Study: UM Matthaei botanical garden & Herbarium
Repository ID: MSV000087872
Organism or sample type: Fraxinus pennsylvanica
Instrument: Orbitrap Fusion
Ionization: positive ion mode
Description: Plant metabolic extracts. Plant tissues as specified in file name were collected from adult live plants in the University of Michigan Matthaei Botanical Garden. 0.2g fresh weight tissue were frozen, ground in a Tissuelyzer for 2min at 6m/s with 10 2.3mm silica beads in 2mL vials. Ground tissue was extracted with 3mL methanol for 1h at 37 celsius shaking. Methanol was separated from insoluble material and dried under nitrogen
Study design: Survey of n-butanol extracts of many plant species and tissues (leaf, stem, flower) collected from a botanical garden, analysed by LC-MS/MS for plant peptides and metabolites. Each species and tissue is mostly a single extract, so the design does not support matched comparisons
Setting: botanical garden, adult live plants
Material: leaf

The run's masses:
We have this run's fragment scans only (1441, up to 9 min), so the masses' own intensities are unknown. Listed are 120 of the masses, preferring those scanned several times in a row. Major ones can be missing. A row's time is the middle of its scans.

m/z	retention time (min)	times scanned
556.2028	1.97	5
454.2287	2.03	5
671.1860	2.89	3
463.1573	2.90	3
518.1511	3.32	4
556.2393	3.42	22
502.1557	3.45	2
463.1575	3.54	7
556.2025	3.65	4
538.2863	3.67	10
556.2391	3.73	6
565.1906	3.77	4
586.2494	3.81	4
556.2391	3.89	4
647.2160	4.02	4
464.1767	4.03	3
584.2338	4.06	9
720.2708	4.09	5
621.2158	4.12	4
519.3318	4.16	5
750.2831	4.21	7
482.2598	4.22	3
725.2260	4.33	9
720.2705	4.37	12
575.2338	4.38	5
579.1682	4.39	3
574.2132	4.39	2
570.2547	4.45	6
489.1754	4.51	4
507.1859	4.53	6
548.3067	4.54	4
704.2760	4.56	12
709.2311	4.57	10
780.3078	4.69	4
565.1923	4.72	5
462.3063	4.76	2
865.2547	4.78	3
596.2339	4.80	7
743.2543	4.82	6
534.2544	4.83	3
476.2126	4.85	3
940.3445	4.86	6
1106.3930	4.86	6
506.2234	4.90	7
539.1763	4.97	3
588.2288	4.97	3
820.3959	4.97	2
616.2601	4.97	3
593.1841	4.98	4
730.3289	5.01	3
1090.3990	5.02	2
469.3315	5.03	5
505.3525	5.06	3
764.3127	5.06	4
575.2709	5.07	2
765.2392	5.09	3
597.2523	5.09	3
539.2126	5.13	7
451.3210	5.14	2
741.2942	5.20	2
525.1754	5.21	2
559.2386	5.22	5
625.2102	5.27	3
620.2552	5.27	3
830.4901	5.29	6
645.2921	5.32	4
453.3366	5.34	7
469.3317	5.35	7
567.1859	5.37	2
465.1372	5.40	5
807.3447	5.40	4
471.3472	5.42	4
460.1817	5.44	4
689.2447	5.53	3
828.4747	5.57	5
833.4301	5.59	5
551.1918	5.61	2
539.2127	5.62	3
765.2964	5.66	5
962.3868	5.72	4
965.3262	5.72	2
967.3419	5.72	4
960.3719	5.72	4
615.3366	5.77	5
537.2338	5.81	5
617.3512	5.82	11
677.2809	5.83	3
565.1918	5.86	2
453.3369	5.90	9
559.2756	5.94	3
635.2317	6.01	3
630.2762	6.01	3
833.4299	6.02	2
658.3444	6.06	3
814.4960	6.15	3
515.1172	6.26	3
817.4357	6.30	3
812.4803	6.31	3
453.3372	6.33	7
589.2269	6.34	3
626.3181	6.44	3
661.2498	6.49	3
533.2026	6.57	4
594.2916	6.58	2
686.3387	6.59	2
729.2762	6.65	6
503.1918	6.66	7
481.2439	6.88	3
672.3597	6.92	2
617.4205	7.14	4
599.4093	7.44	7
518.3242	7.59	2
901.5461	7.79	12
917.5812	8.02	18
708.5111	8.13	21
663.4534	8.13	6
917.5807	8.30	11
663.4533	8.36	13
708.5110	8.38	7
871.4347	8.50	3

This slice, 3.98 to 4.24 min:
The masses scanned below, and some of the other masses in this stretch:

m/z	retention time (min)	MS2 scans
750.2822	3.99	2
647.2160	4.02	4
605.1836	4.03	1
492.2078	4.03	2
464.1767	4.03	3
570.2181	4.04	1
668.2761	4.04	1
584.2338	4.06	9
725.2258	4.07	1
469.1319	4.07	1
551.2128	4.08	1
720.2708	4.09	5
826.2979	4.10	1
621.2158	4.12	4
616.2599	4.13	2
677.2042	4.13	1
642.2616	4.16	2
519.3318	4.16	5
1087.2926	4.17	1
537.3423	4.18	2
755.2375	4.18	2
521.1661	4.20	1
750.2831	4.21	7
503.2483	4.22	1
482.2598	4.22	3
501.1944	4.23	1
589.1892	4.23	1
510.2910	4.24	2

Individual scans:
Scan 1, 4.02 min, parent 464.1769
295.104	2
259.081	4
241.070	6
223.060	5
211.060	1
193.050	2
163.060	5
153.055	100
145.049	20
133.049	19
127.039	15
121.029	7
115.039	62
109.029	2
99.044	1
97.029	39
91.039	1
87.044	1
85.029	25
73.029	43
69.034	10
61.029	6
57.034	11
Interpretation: Peaks explained: 153.055 C8H9O3+, 145.049 C6H9O4+, 115.039 C5H7O3+, 97.029 C5H5O2+, 85.029 C4H5O2+, 73.029 C3H5O2+. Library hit: Gaultherin; C19H26O12; [M+NH4]+; COC(=O)c1ccccc1OC1OC(COC2OCC(O)C(O)C2O)C(O)C(O)C1O. A positional isomer or stereoisomer could give the same spectrum.

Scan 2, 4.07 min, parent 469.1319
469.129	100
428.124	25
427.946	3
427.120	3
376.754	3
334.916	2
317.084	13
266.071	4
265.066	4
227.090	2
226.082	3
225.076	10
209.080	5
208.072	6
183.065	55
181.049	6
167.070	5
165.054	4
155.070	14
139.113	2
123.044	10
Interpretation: Elutes with scan 1, and together they fit one molecule, C19H26O12, as [M+NH4]+ there and [M+Na]+ here. So this ion is probably C19H26NaO12+.

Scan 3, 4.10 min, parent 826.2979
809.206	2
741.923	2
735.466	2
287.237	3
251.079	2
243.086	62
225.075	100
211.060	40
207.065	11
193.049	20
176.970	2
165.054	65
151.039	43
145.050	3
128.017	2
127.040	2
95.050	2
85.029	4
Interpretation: Assigned product ions: 243.086 C11H15O6+, 225.075 C11H13O5+, 165.054 C9H9O3+, 151.039 C8H7O3+. Best ion formula, uncertain: C34H52NO22+. (p = 0.66)

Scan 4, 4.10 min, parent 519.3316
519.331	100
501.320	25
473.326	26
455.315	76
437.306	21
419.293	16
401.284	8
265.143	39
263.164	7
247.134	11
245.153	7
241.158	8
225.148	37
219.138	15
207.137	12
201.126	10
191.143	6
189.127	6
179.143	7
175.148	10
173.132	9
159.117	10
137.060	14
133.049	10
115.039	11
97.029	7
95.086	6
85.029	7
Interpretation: Peaks explained: 501.320 C30H45O6+, 473.326 C29H45O5+, 455.315 C29H43O4+, 437.306 C29H41O3+, 265.143 C15H21O4+, 225.148 C13H21O3+. Likely formula C30H46O7 ([M+H]+, ion C30H47O7+). (p = 0.84)

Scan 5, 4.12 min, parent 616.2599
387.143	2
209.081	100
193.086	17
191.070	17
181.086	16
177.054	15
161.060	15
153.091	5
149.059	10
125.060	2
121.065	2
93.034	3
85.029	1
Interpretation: Peaks explained: 209.081 C11H13O4+, 193.086 C11H13O3+, 191.070 C11H11O3+, 181.086 C10H13O3+, 177.054 C10H9O3+, 161.060 C10H9O2+. [M+NH4]+ of C28H38O14; a weak lead is COc1cc(C=CCO)cc(OC)c1OC(CO)C(O)c1cc(OC)c(OC2OC(CO)C(O)C(O)C2O)c(OC)c1 or something close to it. (p = 0.52).
Chance of each structure for C28H38O14 [M+NH4]+:
COc1cc(C=CCO)cc(OC)c1OC(CO)C(O)c1cc(OC)c(OC2OC(CO)C(O)C(O)C2O)c(OC)c1 11%
COc1cc(C(O)C(COC2OC(CO)C(O)C(O)C2O)Oc2c(OC)cc(C=CCO)cc2OC)cc(OC)c1O 9%
COc1cc(C(O)C(CO)Oc2c(OC)cc(C=CCOC3OC(CO)C(O)C(O)C3O)cc2OC)cc(OC)c1O 4%
COc1cc(C(O)C(COC2C(O)OC(CO)C(O)C2O)Oc2c(OC)cc(C=CCO)cc2OC)cc(OC)c1O 3%
other 73%

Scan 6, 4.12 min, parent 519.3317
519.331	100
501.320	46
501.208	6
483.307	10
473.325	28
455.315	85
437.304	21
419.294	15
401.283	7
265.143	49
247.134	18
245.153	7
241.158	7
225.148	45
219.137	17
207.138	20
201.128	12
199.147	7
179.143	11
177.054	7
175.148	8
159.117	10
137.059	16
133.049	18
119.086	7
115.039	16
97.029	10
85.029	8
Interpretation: Assigned ions: 501.320 C30H45O6+, 455.315 C29H43O4+, 265.143 C15H21O4+, 225.148 C13H21O3+. Ion formula C30H47O7+; adduct and structure open. (p = 1.00)

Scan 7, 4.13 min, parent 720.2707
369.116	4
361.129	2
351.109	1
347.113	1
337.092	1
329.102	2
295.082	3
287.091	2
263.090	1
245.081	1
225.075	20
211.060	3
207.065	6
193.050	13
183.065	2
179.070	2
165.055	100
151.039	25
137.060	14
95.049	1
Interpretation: Assigned product ions: 165.055 C9H9O3+, 151.039 C8H7O3+. C31H42O18, [M+NH4]+: Neonuezhenide or an isomer (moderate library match). C1(CC(=O)OCC2OC(OCCc3ccc(O)c(O)c3)C(O)C(O)C2O)C(C(=O)OC)=COC(OC2OC(CO)C(O)C(O)C2O)C1=CC

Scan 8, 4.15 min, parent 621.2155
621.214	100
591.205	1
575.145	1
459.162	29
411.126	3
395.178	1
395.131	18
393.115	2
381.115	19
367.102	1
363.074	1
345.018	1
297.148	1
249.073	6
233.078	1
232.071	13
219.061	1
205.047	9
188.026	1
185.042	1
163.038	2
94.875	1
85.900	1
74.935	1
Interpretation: Elutes with scan 5, and together they fit one molecule, C28H38O14, as [M+NH4]+ there and [M+Na]+ here. That would make the ion C28H38NaO14+.
Chance of each structure for C28H38O14 [M+Na]+:
COc1cc(C=CCO)cc(OC)c1OC(CO)C(O)c1cc(OC)c(OC2OC(CO)C(O)C(O)C2O)c(OC)c1 44%
COc1cc(C(O)C(COC2OC(CO)C(O)C(O)C2O)Oc2c(OC)cc(CC=CO)cc2OC)cc(OC)c1O 4%
COc1cc(OC(CO)C(O)c2cc(OC)c(OC3OC(CO)C(O)C(O)C3O)c(OC)c2)c(OC)cc1C=CCO 4%
other 48%

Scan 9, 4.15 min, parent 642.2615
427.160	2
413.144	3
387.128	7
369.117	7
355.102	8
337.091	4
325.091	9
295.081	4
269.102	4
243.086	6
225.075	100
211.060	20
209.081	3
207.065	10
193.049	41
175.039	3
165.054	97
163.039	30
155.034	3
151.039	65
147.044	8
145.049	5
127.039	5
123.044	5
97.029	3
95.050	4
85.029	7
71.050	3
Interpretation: Likely formula C26H40O17 ([M+NH4]+, ion C26H44NO17+). (p = 0.99)

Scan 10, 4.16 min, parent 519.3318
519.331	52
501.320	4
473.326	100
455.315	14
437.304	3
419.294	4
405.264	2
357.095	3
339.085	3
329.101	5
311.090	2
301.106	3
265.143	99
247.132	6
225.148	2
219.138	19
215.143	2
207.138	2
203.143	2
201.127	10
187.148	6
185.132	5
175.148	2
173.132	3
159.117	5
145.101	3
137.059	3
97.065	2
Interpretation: Assigned product ions: 473.326 C29H45O5+, 265.143 C15H21O4+. Ion formula C30H47O7+; adduct and structure open. (p = 1.00)

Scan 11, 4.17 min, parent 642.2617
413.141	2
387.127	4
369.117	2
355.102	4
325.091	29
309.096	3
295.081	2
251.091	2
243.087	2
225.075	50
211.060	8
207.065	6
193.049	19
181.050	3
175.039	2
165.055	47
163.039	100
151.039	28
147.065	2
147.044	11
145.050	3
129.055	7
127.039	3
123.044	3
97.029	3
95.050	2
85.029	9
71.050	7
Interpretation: Fragments: 225.075 C11H13O5+, 165.055 C9H9O3+, 163.039 C9H7O3+. Likely formula C26H40O17 ([M+NH4]+, ion C26H44NO17+). (p = 0.99)

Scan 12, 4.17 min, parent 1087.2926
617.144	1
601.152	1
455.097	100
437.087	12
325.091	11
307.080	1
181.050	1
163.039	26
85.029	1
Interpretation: Likely formula C48H56O27 ([M+Na]+, ion C48H56NaO27+). (p = 0.84) Likely class: Flavonoids. This ion alone may not settle the call.

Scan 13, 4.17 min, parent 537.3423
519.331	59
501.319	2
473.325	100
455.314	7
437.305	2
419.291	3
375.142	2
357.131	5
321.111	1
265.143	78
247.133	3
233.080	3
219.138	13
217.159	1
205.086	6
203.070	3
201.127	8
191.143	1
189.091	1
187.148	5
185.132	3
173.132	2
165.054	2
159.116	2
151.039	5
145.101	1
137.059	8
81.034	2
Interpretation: Assigned product ions: 519.331 C30H47O7+, 473.325 C29H45O5+, 265.143 C15H21O4+, 219.138 C14H19O2+. Ion formula C30H49O8+; adduct and structure open. (p = 1.00)

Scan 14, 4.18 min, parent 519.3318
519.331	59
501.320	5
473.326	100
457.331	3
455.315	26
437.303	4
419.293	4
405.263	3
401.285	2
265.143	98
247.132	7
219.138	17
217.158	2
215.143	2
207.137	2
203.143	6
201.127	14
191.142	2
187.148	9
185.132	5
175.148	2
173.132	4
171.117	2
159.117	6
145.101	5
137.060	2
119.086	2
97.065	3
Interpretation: Fragment formulas: 473.326 C29H45O5+, 265.143 C15H21O4+. Ion formula C30H47O7+; adduct and structure open. (p = 1.00)

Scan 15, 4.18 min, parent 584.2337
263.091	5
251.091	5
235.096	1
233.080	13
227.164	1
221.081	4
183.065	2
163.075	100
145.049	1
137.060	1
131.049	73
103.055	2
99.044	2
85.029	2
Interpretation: Assigned ions: 263.091 C14H15O5+, 251.091 C13H15O5+, 233.080 C13H13O4+, 221.081 C12H13O4+, 163.075 C10H11O2+, 131.049 C9H7O+. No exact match. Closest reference: 8-Hydroxypinoresinol 4'-glucoside, COc1cc(C2OCC3C(c4ccc(OC5OC(CO)C(O)C(O)C5O)c(OC)c4)OCC23O)ccc1O ([M+NH4]+ 554.2232), shifted by +30.0106 (+CH2O). That gives C27H34O13 ([M+NH4]+).

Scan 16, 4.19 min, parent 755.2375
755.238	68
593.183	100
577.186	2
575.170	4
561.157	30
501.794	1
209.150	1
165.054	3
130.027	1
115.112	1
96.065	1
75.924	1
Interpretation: Best ion formula, uncertain: C32H44NaO19+. (p = 0.52)

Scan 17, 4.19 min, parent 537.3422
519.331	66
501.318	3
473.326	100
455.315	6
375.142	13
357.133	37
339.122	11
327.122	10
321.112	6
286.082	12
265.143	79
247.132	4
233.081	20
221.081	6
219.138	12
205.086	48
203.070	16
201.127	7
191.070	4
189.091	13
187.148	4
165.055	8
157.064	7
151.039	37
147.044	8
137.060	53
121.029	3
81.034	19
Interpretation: Fragment formulas: 519.331 C30H47O7+, 473.326 C29H45O5+, 265.143 C15H21O4+, 137.060 C8H9O2+. Ion formula C30H49O8+; adduct and structure open. (p = 1.00)

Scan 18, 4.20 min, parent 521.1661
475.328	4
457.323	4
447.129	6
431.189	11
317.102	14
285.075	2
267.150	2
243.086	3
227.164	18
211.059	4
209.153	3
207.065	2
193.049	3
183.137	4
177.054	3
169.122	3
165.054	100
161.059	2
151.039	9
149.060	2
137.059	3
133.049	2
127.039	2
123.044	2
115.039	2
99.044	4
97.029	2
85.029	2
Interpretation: Fragments: 317.102 C17H17O6+, 227.164 C13H23O3+, 165.054 C9H9O3+, 151.039 C8H7O3+. Ion formula C25H29O12+; adduct and structure open. (p = 0.94)

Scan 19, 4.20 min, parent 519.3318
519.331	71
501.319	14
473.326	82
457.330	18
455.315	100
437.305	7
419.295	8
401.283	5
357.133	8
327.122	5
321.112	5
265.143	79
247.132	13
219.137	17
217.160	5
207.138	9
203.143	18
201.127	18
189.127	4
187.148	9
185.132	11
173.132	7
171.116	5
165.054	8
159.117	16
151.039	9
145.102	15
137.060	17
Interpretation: Fragments: 473.326 C29H45O5+, 455.315 C29H43O4+, 265.143 C15H21O4+, 203.143 C14H19O+. Ion formula C30H47O7+; adduct and structure open. (p = 1.00)

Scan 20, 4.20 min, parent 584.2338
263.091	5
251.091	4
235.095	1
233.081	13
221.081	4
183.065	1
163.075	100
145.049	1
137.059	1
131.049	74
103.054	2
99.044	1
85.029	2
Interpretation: Fragment formulas: 233.081 C13H13O4+, 163.075 C10H11O2+, 131.049 C9H7O+. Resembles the [M+NH4]+ spectrum of 8-Hydroxypinoresinol 4'-glucoside (COc1cc(C2OCC3C(c4ccc(OC5OC(CO)C(O)C(O)C5O)c(OC)c4)OCC23O)ccc1O, m/z 554.2232); the precursor differs by +CH2O. So [M+NH4]+ of C27H34O13.

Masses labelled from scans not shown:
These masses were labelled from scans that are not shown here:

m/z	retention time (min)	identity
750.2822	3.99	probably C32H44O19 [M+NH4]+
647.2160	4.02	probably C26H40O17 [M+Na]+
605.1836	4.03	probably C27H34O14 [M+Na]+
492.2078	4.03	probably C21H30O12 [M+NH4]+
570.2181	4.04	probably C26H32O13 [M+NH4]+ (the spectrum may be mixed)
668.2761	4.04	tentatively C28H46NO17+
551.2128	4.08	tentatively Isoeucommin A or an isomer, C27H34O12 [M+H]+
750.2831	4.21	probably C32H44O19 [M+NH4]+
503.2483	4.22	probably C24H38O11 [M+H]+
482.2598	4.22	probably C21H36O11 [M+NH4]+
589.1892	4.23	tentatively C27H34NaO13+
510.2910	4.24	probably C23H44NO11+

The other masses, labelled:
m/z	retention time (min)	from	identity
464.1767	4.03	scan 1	putatively Gaultherin or an isomer, C19H26O12 [M+NH4]+
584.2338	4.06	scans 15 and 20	probably C27H34O13 [M+NH4]+
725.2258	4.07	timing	probably [M+Na]+ of the molecule that gives 720.2708 (tentatively Neonuezhenide or an isomer)
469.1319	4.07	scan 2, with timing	probably [M+Na]+ of the molecule that gives 464.1767 (putatively Gaultherin or an isomer)
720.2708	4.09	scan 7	tentatively Neonuezhenide or an isomer, C31H42O18 [M+NH4]+
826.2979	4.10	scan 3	tentatively C34H52NO22+
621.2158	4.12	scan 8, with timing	probably [M+Na]+ of the molecule that gives 616.2599 (C28H38O14)
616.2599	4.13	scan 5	tentatively COc1cc(C=CCO)cc(OC)c1OC(CO)C(O)c1cc(OC)c(OC2OC(CO)C(O)C(O)C2O)c(OC)c1 or an isomer, C28H38O14 [M+NH4]+
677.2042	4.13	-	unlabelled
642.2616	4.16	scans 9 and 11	probably C26H40O17 [M+NH4]+
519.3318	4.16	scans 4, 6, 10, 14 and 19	probably C30H46O7 [M+H]+
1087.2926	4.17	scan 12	probably C48H56O27 [M+Na]+
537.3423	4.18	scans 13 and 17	C30H49O8+
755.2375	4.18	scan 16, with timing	probably [M+Na]+ of the molecule that gives 750.2831 (C32H44O19)
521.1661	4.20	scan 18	C25H29O12+
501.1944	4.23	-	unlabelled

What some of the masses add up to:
- At 4.03 min, 2 masses probably come from one molecule, putatively Gaultherin or an isomer (C19H26O12): 464.1767 [M+NH4]+ and 469.1319 [M+Na]+.
- At 4.09 min, 2 masses probably come from one molecule, tentatively Neonuezhenide or an isomer (C31H42O18): 720.2708 [M+NH4]+ and 725.2258 [M+Na]+.
- At 4.13 min, 2 masses probably come from one molecule, tentatively COc1cc(C=CCO)cc(OC)c1OC(CO)C(O)c1cc(OC)c(OC2OC(CO)C(O)C(O)C2O)c(OC)c1 or an isomer (C28H38O14): 616.2599 [M+NH4]+ and 621.2158 [M+Na]+.
- At 4.21 min, 2 masses probably come from one molecule, C32H44O19: 750.2831 [M+NH4]+ and 755.2375 [M+Na]+.